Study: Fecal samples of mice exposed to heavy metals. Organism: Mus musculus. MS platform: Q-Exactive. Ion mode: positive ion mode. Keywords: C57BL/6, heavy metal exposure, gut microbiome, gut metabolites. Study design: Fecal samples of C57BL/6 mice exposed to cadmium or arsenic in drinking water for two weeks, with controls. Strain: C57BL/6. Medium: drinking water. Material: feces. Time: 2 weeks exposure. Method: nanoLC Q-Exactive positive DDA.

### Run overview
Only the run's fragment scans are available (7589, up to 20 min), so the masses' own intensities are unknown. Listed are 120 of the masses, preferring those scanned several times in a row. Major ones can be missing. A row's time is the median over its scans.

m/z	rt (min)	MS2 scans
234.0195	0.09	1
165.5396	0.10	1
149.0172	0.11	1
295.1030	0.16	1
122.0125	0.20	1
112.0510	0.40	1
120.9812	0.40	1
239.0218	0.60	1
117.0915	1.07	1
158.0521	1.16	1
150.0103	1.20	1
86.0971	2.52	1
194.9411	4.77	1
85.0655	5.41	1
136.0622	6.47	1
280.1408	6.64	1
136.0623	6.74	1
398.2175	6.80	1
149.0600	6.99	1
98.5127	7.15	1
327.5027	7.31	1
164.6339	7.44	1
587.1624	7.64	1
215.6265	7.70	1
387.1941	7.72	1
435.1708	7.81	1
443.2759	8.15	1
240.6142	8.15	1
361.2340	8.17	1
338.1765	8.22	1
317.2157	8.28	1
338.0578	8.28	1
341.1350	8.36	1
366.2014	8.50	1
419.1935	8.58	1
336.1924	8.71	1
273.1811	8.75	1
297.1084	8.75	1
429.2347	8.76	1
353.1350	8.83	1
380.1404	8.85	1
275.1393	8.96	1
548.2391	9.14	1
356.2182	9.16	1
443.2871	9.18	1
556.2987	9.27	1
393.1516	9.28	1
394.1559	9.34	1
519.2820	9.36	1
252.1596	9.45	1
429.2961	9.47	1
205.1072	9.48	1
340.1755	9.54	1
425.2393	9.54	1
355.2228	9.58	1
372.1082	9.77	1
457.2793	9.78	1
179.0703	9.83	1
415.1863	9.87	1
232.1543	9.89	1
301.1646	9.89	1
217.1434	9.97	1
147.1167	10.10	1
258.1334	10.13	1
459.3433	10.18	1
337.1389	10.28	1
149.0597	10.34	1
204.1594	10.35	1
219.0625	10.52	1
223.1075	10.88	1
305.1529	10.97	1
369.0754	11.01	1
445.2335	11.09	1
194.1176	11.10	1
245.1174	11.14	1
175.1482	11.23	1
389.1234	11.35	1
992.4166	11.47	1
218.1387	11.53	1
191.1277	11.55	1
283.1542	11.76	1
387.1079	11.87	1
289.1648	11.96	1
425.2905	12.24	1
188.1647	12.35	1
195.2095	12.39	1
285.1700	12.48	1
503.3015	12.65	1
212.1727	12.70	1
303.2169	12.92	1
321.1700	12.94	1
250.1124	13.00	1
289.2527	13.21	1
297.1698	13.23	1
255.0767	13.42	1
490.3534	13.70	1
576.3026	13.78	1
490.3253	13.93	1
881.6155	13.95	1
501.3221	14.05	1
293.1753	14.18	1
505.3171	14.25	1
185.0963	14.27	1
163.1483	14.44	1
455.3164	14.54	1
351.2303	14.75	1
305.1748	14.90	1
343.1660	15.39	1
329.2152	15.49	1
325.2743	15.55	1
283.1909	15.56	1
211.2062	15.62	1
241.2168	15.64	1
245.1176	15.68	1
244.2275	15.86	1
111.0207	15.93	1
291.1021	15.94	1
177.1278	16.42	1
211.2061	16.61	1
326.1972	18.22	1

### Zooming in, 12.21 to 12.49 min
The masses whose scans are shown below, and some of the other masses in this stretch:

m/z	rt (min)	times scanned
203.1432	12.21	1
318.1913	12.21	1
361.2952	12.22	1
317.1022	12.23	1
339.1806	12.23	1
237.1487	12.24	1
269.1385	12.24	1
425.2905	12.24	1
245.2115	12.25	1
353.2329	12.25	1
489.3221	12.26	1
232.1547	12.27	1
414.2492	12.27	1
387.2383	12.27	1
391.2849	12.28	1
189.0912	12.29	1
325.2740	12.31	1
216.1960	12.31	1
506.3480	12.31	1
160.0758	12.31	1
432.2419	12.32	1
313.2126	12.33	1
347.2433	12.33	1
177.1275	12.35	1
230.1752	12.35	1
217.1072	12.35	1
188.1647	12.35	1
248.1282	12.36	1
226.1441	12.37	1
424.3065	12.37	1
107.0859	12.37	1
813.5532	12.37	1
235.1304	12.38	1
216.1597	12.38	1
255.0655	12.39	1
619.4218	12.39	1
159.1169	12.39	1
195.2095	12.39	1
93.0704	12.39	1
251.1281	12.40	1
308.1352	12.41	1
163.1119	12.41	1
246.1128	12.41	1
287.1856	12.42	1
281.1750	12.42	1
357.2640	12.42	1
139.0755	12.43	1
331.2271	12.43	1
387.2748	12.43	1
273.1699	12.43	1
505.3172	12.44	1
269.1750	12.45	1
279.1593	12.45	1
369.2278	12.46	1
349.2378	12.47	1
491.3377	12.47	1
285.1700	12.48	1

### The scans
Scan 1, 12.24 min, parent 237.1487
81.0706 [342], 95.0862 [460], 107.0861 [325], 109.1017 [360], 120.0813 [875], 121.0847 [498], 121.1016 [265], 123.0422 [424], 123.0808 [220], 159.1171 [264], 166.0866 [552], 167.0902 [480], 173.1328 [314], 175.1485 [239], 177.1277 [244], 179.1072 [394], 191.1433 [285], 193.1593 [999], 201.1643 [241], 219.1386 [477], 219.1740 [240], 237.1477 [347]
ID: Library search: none. No confident formula. Mass differences fit H2O to 219.1386, CO2 to 193.1593, CH2O2 to 191.1433, CH2O2 + H2O to 173.1328. Fragments with one fitting formula: 173.1328 C13H17+, 159.1171 C12H15+, 121.1016 C9H13+, 109.1017 C8H13+, 107.0861 C8H11+, 95.0862 C7H11+, 81.0706 C6H9+.

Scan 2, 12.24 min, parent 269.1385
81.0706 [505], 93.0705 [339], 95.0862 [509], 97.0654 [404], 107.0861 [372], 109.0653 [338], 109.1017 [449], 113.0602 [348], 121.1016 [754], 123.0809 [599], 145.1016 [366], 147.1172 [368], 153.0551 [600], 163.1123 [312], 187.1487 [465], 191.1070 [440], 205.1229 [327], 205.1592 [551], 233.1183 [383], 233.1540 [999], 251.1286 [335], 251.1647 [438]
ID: Composition C14H21O5+; not identified further. This scan alone may not settle the call. (p = 0.97).
Peak formulas, by exact mass:
- 81.0706 C6H9+
- 93.0705 C7H9+
- 95.0862 C7H11+
- 97.0654 C6H9O+
- 107.0861 C8H11+
- 109.0653 C7H9O+
- 109.1017 C8H13+
- 113.0602 C6H9O2+
- 121.1016 C9H13+
- 123.0809 C8H11O+
- 145.1016 C11H13+
- 147.1172 C11H15+
- 153.0551 C8H9O3+
- 163.1123 C11H15O+
- 191.1070 C12H15O2+ (C2H6O3 lost)
- 205.1229 C13H17O2+ (CH2O2 + H2O lost)
- 233.1183 C14H17O3+ (2 H2O lost)
- 251.1286 C14H19O4+ (H2O lost)

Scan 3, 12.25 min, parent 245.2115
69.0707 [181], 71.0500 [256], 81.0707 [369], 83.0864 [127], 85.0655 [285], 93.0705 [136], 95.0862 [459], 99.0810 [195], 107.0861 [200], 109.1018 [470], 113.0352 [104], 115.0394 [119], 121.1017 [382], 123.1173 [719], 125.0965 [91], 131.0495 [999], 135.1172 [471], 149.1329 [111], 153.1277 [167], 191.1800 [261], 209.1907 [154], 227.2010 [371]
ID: Likely formula C14H28O3 ([M+H]+, ion C14H29O3+). (p = 0.95).
Peak formulas, by exact mass:
- 69.0707 C5H9+
- 71.0500 C4H7O+
- 81.0707 C6H9+
- 83.0864 C6H11+
- 85.0655 C5H9O+
- 93.0705 C7H9+
- 95.0862 C7H11+
- 99.0810 C6H11O+
- 107.0861 C8H11+
- 109.1018 C8H13+
- 121.1017 C9H13+
- 123.1173 C9H15+
- 125.0965 C8H13O+
- 149.1329 C11H17+
- 191.1800 C14H23+ (3 H2O lost)
- 209.1907 C14H25O+ (2 H2O lost)
- 227.2010 C14H27O2+ (H2O lost)

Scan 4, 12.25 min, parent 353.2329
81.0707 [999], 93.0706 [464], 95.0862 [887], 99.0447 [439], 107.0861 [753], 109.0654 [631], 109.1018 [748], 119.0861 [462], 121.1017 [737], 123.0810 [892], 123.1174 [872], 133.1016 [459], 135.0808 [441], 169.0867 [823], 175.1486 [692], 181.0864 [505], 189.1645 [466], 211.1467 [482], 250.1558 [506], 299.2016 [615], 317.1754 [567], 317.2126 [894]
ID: Likely formula C20H32O5 ([M+H]+, ion C20H33O5+). (p = 0.81).
Peak formulas, by exact mass:
- 81.0707 C6H9+
- 93.0706 C7H9+
- 95.0862 C7H11+
- 99.0447 C5H7O2+
- 107.0861 C8H11+
- 109.0654 C7H9O+
- 109.1018 C8H13+
- 119.0861 C9H11+
- 121.1017 C9H13+
- 123.0810 C8H11O+
- 123.1174 C9H15+
- 133.1016 C10H13+
- 135.0808 C9H11O+
- 169.0867 C9H13O3+
- 175.1486 C13H19+
- 181.0864 C10H13O3+
- 189.1645 C14H21+
- 299.2016 C20H27O2+ (3 H2O lost)
- 317.2126 C20H29O3+ (2 H2O lost)

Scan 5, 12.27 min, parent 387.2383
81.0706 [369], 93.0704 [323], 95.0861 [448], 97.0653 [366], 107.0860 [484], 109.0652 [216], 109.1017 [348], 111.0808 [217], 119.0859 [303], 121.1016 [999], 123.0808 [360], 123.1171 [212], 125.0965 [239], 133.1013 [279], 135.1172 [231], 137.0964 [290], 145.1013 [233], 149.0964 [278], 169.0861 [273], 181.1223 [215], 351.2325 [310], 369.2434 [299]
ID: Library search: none. No confident formula. Fragments with one fitting formula: 145.1013 C11H13+, 135.1172 C10H15+, 133.1013 C10H13+, 123.1171 C9H15+, 121.1016 C9H13+, 119.0859 C9H11+, 109.1017 C8H13+, 109.0652 C7H9O+, 107.0860 C8H11+, 97.0653 C6H9O+, 95.0861 C7H11+, 93.0704 C7H9+, 81.0706 C6H9+.

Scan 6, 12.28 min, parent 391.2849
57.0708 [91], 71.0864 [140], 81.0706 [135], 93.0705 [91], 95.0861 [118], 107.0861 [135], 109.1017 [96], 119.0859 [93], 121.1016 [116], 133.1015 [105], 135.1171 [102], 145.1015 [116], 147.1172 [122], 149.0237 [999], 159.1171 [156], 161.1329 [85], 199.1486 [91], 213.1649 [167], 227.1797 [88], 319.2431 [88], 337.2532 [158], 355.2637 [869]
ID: Likely 12-Ketolithocholic acid, CC(CCC(=O)O)C1CCC2C3CCC4CC(O)CCC4(C)C3CC(=O)C12C or a close isomer (C24H38O4, [M+H]+). (p = 0.74). Class: Steroids and steroid derivatives.
Possible structures for C24H38O4 [M+H]+ (probability):
- 12-Ketolithocholic acid, CC(CCC(=O)O)C1CCC2C3CCC4CC(O)CCC4(C)C3CC(=O)C12C 28%
- 3beta-Hydroxy-11-oxo-5beta-cholan-24-oic Acid, CC(CCC(=O)O)C1CCC2C3CCC4CC(O)CCC4(C)C3C(=O)CC12C 12%
- 3alpha,7beta-Dihydroxy-5beta-chol-22-en-24-oic Acid, CC(C=CC(=O)O)C1CCC2C3C(O)CC4CC(O)CCC4(C)C3CCC12C 6%
- 7beta-Hydroxy-12-oxo-5beta-cholan-24-oic Acid, CC(CCC(=O)O)C1CCC2C3C(O)CC4CCCCC4(C)C3CC(=O)C12C 5%
- none of these 49%
Peak formulas, by exact mass:
- 57.0708 C4H9+
- 71.0864 C5H11+
- 81.0706 C6H9+
- 93.0705 C7H9+
- 95.0861 C7H11+
- 107.0861 C8H11+
- 109.1017 C8H13+
- 119.0859 C9H11+
- 121.1016 C9H13+
- 133.1015 C10H13+
- 135.1171 C10H15+
- 145.1015 C11H13+
- 147.1172 C11H15+
- 149.0237 C8H5O3+
- 159.1171 C12H15+
- 161.1329 C12H17+
- 199.1486 C15H19+
- 213.1649 C16H21+
- 227.1797 C17H23+
- 319.2431 C24H31+
- 337.2532 C24H33O+ (3 H2O lost)
- 355.2637 C24H35O2+ (2 H2O lost)

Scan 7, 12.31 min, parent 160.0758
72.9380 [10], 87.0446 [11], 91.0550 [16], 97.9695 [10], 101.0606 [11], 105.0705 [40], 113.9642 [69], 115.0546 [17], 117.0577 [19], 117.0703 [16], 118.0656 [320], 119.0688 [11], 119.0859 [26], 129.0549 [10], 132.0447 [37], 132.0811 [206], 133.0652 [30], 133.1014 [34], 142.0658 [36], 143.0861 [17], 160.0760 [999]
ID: Likely Indole-3-acetaldehyde, O=CCc1c[nH]c2ccccc12 (C10H9NO, [M+H]+). (p = 0.75). Class: Indoles and derivatives.
Possible structures for C10H9NO [M+H]+ (probability):
- Indole-3-acetaldehyde, O=CCc1c[nH]c2ccccc12 75%
- none of these 25%
Peak formulas, by exact mass:
- 91.0550 C7H7+ (C3H3NO lost)
- 105.0705 C8H9+ (C2HNO lost)
- 115.0546 C9H7+ (CH3NO lost)
- 117.0703 C9H9+ (HNCO lost)
- 118.0656 C8H8N+ (C2H2O lost)
- 132.0447 C8H6NO+ (C2H4 lost)
- 132.0811 C9H10N+ (CO lost)
- 133.0652 C9H9O+ (HCN lost)
- 142.0658 C10H8N+ (H2O lost)
- 160.0760 C10H10NO+ (precursor)

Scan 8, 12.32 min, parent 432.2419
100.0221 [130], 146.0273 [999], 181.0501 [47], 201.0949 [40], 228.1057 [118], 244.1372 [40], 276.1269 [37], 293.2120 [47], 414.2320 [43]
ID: Likely formula C21H37NO6S ([M+H]+, ion C21H38NO6S+). This scan alone may not settle the call. (p = 0.84).
Peak formulas, by exact mass:
- 100.0221 C4H6NS+
- 146.0273 C5H8NO2S+
- 181.0501 C9H9O4+
- 201.0949 C10H17O2S+
- 228.1057 C11H18NO2S+
- 293.2120 C18H29O3+
- 414.2320 C21H36NO5S+ (H2O lost)

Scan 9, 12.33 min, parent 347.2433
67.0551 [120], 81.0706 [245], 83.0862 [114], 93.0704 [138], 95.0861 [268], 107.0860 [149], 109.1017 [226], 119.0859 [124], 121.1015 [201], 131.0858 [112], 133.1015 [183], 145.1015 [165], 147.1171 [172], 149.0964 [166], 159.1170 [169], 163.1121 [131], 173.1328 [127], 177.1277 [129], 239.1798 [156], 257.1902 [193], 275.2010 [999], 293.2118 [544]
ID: Likely formula C18H34O6 ([M+H]+, ion C18H35O6+). (p = 0.98). Class: Fatty Acyls.
Peak formulas, by exact mass:
- 67.0551 C5H7+
- 81.0706 C6H9+
- 83.0862 C6H11+
- 93.0704 C7H9+
- 95.0861 C7H11+
- 107.0860 C8H11+
- 109.1017 C8H13+
- 119.0859 C9H11+
- 121.1015 C9H13+
- 131.0858 C10H11+
- 133.1015 C10H13+
- 145.1015 C11H13+
- 147.1171 C11H15+
- 149.0964 C10H13O+
- 159.1170 C12H15+
- 163.1121 C11H15O+
- 173.1328 C13H17+
- 177.1277 C12H17O+
- 257.1902 C18H25O+
- 275.2010 C18H27O2+
- 293.2118 C18H29O3+ (3 H2O lost)

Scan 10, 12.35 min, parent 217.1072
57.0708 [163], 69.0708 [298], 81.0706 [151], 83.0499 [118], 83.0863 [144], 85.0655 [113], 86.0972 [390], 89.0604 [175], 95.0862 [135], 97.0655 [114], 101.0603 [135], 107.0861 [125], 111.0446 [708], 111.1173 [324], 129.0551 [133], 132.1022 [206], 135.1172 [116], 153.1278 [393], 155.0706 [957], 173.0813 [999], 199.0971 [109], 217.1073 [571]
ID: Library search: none. No confident formula. Mass differences fit H2O to 199.0971, C5H8O4 to 85.0655. Fragments with one fitting formula: 111.1173 C8H15+, 111.0446 C6H7O2+, 107.0861 C8H11+, 101.0603 C5H9O2+, 97.0655 C6H9O+, 95.0862 C7H11+, 89.0604 C4H9O2+, 86.0972 C5H12N+, 85.0655 C5H9O+, 83.0863 C6H11+, 83.0499 C5H7O+, 81.0706 C6H9+, 69.0708 C5H9+, 57.0708 C4H9+. Possible markers: 89.0604 (polyethylene glycol unit), 86.0972 (leucine or isoleucine immonium).

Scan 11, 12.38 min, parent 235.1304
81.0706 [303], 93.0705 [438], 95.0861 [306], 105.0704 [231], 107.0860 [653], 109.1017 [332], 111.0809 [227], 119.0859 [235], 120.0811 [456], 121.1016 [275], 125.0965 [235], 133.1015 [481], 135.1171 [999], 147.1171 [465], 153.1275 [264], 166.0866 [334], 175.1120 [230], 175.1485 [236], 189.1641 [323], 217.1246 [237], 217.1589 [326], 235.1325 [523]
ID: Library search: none. No confident formula. Fragments with one fitting formula: 135.1171 C10H15+, 121.1016 C9H13+, 111.0809 C7H11O+, 109.1017 C8H13+, 107.0860 C8H11+, 95.0861 C7H11+, 93.0705 C7H9+, 81.0706 C6H9+.

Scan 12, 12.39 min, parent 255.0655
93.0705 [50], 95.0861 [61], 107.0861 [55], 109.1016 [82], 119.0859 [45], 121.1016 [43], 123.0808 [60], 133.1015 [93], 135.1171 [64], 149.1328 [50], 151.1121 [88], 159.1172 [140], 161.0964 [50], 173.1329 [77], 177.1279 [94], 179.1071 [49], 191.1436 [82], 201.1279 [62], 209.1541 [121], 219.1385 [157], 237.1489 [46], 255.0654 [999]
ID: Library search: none. No confident formula.

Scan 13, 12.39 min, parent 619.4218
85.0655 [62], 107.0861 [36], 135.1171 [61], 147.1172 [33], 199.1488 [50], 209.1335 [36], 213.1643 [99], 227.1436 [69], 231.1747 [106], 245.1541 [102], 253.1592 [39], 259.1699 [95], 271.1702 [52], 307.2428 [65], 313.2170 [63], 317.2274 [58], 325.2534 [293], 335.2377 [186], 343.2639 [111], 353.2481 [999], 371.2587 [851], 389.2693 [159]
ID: Likely formula C36H58O8 ([M+H]+, ion C36H59O8+). (p = 0.81).
Peak formulas, by exact mass:
- 85.0655 C5H9O+
- 135.1171 C10H15+
- 199.1488 C15H19+
- 213.1643 C16H21+
- 227.1436 C16H19O+
- 231.1747 C16H23O+
- 245.1541 C16H21O2+
- 259.1699 C17H23O2+
- 271.1702 C18H23O2+
- 307.2428 C23H31+
- 313.2170 C21H29O2+
- 317.2274 C24H29+
- 325.2534 C23H33O+
- 335.2377 C24H31O+
- 343.2639 C23H35O2+
- 353.2481 C24H33O2+
- 371.2587 C24H35O3+
- 389.2693 C24H37O4+

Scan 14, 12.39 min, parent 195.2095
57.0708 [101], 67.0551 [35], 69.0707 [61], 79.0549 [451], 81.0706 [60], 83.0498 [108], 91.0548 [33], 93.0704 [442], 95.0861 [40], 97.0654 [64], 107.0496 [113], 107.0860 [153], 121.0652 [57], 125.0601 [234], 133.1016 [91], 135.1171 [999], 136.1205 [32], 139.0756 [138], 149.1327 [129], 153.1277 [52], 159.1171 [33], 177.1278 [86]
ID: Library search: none. No confident formula. Fragments with one fitting formula: 81.0706 C6H9+.

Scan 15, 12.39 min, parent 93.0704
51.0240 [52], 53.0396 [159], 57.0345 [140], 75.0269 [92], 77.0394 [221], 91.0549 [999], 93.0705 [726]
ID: Composition C7H9+; not identified further.

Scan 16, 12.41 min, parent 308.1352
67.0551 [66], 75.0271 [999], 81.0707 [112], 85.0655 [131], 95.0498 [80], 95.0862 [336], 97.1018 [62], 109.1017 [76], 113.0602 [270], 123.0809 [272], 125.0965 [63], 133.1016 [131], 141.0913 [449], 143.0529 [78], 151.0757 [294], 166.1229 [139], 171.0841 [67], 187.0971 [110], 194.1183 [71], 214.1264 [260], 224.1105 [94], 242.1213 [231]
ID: Ion formula probably C13H26NO3S2+. (p = 0.56).
Peak formulas, by exact mass:
- 67.0551 C5H7+
- 75.0271 C3H7S+
- 81.0707 C6H9+
- 85.0655 C5H9O+
- 95.0498 C6H7O+
- 95.0862 C7H11+
- 97.1018 C7H13+
- 109.1017 C8H13+
- 113.0602 C6H9O2+
- 123.0809 C8H11O+
- 125.0965 C8H13O+
- 133.1016 C10H13+
- 141.0913 C8H13O2+
- 143.0529 C7H11OS+
- 151.0757 C9H11O2+
- 166.1229 C10H16NO+
- 171.0841 C9H15OS+
- 194.1183 C11H16NO2+
- 214.1264 C11H20NOS+ (C2H6O2S lost)
- 224.1105 C12H18NOS+
- 242.1213 C12H20NO2S+

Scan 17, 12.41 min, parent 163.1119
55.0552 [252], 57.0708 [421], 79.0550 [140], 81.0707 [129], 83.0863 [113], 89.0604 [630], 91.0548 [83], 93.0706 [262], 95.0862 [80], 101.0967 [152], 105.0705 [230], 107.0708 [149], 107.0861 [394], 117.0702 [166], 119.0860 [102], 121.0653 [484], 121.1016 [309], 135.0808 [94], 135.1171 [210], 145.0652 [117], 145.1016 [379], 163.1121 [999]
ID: Composition C11H15O+; not identified further. (p = 0.97).
Peak formulas, by exact mass:
- 55.0552 C4H7+
- 57.0708 C4H9+
- 79.0550 C6H7+ (C5H8O lost)
- 81.0707 C6H9+ (C5H6O lost)
- 83.0863 C6H11+ (C5H4O lost)
- 91.0548 C7H7+ (C4H8O lost)
- 93.0706 C7H9+ (C4H6O lost)
- 95.0862 C7H11+ (C4H4O lost)
- 105.0705 C8H9+ (C3H6O lost)
- 107.0861 C8H11+ (C3H4O lost)
- 117.0702 C9H9+ (C2H6O lost)
- 119.0860 C9H11+ (C2H4O lost)
- 121.0653 C8H9O+ (C3H6 lost)
- 121.1016 C9H13+ (C2H2O lost)
- 135.0808 C9H11O+ (C2H4 lost)
- 135.1171 C10H15+ (CO lost)
- 145.1016 C11H13+ (H2O lost)
- 163.1121 C11H15O+ (precursor)

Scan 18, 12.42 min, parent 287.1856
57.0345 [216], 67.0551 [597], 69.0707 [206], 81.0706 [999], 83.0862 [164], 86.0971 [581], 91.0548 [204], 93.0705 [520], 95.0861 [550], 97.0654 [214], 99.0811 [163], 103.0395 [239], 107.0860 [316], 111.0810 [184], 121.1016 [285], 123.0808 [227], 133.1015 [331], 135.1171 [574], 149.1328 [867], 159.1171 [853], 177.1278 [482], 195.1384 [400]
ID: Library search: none. No confident formula. Fragments with one fitting formula: 149.1328 C11H17+, 135.1171 C10H15+, 121.1016 C9H13+, 111.0810 C7H11O+, 107.0860 C8H11+, 103.0395 C4H7O3+, 99.0811 C6H11O+, 97.0654 C6H9O+, 95.0861 C7H11+, 93.0705 C7H9+, 86.0971 C5H12N+, 83.0862 C6H11+, 81.0706 C6H9+, 69.0707 C5H9+, 67.0551 C5H7+, 57.0345 C3H5O+. Possible markers: 86.0971 (leucine or isoleucine immonium).

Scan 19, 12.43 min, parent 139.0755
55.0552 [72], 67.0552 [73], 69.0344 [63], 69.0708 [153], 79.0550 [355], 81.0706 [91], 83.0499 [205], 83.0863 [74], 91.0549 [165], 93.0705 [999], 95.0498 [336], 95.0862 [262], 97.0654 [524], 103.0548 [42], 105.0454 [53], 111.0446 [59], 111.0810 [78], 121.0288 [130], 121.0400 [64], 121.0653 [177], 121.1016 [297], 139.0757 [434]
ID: Composition C8H11O2+; not identified further. (p = 1.00).
Peak formulas, by exact mass:
- 55.0552 C4H7+ (C4H4O2 lost)
- 67.0552 C5H7+ (C3H4O2 lost)
- 69.0344 C4H5O+ (C4H6O lost)
- 69.0708 C5H9+ (C3H2O2 lost)
- 79.0550 C6H7+ (C2H4O2 lost)
- 81.0706 C6H9+ (C2H2O2 lost)
- 83.0499 C5H7O+ (C3H4O lost)
- 83.0863 C6H11+ (C2O2 lost)
- 91.0549 C7H7+ (CH4O2 lost)
- 93.0705 C7H9+ (CH2O2 lost)
- 95.0498 C6H7O+ (C2H4O lost)
- 95.0862 C7H11+ (CO2 lost)
- 97.0654 C6H9O+ (C2H2O lost)
- 103.0548 C8H7+ (2 H2O lost)
- 111.0446 C6H7O2+ (C2H4 lost)
- 111.0810 C7H11O+ (CO lost)
- 121.0653 C8H9O+ (H2O lost)
- 139.0757 C8H11O2+ (precursor)

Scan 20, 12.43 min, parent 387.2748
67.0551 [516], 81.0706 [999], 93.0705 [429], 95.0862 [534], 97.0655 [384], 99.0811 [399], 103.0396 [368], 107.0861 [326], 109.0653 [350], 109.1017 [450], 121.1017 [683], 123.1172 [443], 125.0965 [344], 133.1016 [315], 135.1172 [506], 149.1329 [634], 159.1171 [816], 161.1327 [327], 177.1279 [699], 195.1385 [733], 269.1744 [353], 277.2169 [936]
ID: Tentatively the lipid MG 18:2;O2 (C21H38O6, [M+H]+). (p = 0.51).
Peak formulas, by exact mass:
- 67.0551 C5H7+
- 81.0706 C6H9+
- 93.0705 C7H9+
- 95.0862 C7H11+
- 97.0655 C6H9O+
- 99.0811 C6H11O+
- 103.0396 C4H7O3+
- 107.0861 C8H11+
- 109.0653 C7H9O+
- 109.1017 C8H13+
- 121.1017 C9H13+
- 123.1172 C9H15+
- 125.0965 C8H13O+
- 133.1016 C10H13+
- 135.1172 C10H15+
- 149.1329 C11H17+
- 159.1171 C12H15+
- 161.1327 C12H17+
- 177.1279 C12H17O+
- 195.1385 C12H19O2+
- 277.2169 C18H29O2+

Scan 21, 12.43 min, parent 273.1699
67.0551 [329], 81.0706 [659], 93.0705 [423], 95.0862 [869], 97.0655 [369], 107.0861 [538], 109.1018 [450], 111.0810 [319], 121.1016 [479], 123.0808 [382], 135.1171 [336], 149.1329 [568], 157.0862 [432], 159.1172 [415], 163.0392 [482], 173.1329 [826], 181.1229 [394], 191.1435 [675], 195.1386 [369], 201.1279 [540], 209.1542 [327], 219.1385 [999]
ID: Composition C14H25O5+; not identified further. (p = 0.93).
Peak formulas, by exact mass:
- 67.0551 C5H7+
- 81.0706 C6H9+
- 93.0705 C7H9+
- 95.0862 C7H11+
- 97.0655 C6H9O+
- 107.0861 C8H11+
- 109.1018 C8H13+
- 111.0810 C7H11O+
- 121.1016 C9H13+
- 123.0808 C8H11O+
- 135.1171 C10H15+
- 149.1329 C11H17+
- 157.0862 C8H13O3+
- 159.1172 C12H15+
- 173.1329 C13H17+
- 181.1229 C11H17O2+ (C3H8O3 lost)
- 191.1435 C13H19O+
- 195.1386 C12H19O2+ (C2H6O3 lost)
- 201.1279 C14H17O+
- 209.1542 C13H21O2+ (CH2O2 + H2O lost)
- 219.1385 C14H19O2+ (3 H2O lost)

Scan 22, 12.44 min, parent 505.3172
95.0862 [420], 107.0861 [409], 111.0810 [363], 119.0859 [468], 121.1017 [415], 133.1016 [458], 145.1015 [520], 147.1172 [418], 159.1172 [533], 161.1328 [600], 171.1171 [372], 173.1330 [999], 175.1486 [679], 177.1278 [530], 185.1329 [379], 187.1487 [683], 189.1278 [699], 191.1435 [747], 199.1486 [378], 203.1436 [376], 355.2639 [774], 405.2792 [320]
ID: Likely formula C29H44O7 ([M+H]+, ion C29H45O7+). (p = 0.82).
Peak formulas, by exact mass:
- 95.0862 C7H11+
- 107.0861 C8H11+
- 111.0810 C7H11O+
- 119.0859 C9H11+
- 121.1017 C9H13+
- 133.1016 C10H13+
- 145.1015 C11H13+
- 147.1172 C11H15+
- 159.1172 C12H15+
- 161.1328 C12H17+
- 171.1171 C13H15+
- 173.1330 C13H17+
- 175.1486 C13H19+
- 177.1278 C12H17O+
- 185.1329 C14H17+
- 187.1487 C14H19+
- 189.1278 C13H17O+
- 191.1435 C13H19O+
- 199.1486 C15H19+
- 203.1436 C14H19O+
- 355.2639 C24H35O2+
- 405.2792 C28H37O2+

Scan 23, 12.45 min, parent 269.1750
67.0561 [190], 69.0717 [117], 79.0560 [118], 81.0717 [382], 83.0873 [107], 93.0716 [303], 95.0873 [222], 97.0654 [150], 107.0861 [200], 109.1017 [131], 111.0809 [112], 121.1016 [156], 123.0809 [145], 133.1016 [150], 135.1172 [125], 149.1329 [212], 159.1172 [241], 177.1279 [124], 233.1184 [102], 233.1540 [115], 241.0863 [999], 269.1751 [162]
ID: Composition C15H25O4+; not identified further. Much of the strong signal is not assigned to this ion.

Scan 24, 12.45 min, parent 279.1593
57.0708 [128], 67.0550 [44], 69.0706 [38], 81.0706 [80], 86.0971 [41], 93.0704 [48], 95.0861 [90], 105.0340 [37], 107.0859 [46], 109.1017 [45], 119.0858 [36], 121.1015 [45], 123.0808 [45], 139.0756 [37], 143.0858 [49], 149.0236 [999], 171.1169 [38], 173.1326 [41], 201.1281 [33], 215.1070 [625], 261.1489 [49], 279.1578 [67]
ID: Likely formula C16H22O4 ([M+H]+, ion C16H23O4+). (p = 1.00).
Possible structures for C16H22O4 [M+H]+ (probability):
- Dibutyl phthalate, CCCCOC(=O)c1ccccc1C(=O)OCCCC 15%
- CC(=O)OCc1c(C)c(C)c(C)c(C)c1COC(C)=O 5%
- CC(=O)OCc1c(C)c(C)c(C)c(COC(C)=O)c1C 4%
- Diisobutyl phthalate, CC(C)COC(=O)c1ccccc1C(=O)OCC(C)C 3%
- none of these 73%
Peak formulas, by exact mass:
- 57.0708 C4H9+
- 67.0550 C5H7+
- 81.0706 C6H9+
- 93.0704 C7H9+
- 95.0861 C7H11+
- 107.0859 C8H11+
- 109.1017 C8H13+
- 121.1015 C9H13+
- 123.0808 C8H11O+
- 143.0858 C11H11+
- 149.0236 C8H5O3+
- 173.1326 C13H17+
- 215.1070 C14H15O2+
- 261.1489 C16H21O3+ (H2O lost)
- 279.1578 C16H23O4+ (precursor)

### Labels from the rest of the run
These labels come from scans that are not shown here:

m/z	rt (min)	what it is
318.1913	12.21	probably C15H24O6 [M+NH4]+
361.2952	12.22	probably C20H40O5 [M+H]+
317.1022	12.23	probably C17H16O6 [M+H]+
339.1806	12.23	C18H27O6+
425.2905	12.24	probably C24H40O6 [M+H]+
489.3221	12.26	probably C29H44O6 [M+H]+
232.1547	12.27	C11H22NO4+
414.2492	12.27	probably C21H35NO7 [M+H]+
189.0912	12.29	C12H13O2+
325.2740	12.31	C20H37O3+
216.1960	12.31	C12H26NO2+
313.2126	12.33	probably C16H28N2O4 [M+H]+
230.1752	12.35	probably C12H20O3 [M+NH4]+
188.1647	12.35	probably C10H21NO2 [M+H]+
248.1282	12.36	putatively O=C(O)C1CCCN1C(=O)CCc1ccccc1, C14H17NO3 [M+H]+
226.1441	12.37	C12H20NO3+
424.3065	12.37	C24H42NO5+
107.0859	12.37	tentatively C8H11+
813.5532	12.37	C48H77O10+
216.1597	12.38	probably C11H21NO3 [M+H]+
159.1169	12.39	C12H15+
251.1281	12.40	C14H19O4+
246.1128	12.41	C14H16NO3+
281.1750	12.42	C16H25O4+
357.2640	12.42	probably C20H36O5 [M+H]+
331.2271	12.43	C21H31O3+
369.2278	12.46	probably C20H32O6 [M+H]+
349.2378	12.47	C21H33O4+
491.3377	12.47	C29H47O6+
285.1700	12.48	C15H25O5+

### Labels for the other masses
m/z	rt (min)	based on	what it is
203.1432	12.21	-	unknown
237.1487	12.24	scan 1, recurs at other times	unknown (perhaps background, or a peak's tail)
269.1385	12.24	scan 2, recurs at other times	probably C14H21O5+ (perhaps background, or a peak's tail)
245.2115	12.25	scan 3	probably C14H28O3 [M+H]+
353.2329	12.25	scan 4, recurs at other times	probably C20H32O5 [M+H]+ (perhaps background, or a peak's tail)
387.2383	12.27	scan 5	unknown
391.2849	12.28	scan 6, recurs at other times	likely 12-Ketolithocholic acid or an isomer, C24H38O4 [M+H]+ (perhaps background, or a peak's tail)
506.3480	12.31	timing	probably [M+NH4]+ of the molecule that gives 489.3221 (C29H44O6)
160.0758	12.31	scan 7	likely Indole-3-acetaldehyde, C10H9NO [M+H]+
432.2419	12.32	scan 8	probably C21H37NO6S [M+H]+
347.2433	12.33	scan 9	probably C18H34O6 [M+H]+
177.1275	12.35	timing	probably [M+H-2H2O]+ of the molecule that gives 230.1752 (C12H20O3)
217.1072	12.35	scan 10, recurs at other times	unknown (perhaps background, or a peak's tail)
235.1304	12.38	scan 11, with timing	probably [M+Na]+ of the molecule that gives 230.1752 (C12H20O3)
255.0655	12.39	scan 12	unknown
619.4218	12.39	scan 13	probably C36H58O8 [M+H]+
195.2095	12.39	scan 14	unknown
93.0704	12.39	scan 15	probably C7H9+
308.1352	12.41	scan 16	tentatively C13H26NO3S2+
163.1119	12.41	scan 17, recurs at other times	C11H15O+ (perhaps background, or a peak's tail)
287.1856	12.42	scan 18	unknown
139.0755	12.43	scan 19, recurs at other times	C8H11O2+ (perhaps background, or a peak's tail)
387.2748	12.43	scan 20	tentatively MG 18:2;O2, C21H38O6 [M+H]+
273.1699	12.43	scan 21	C14H25O5+
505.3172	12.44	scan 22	probably C29H44O7 [M+H]+
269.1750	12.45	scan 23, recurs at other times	probably C15H25O4+ (the spectrum may be mixed) (perhaps background, or a peak's tail)
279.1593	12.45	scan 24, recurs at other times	probably C16H22O4 [M+H]+ (perhaps background, or a peak's tail)

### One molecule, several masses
- At 12.26 min, 2 masses probably come from one molecule, C29H44O6: 489.3221 [M+H]+ and 506.3480 [M+NH4]+.
- At 12.35 min, 3 masses probably come from one molecule, C12H20O3: 230.1752 [M+NH4]+, 235.1304 [M+Na]+ and 177.1275 [M+H-2H2O]+.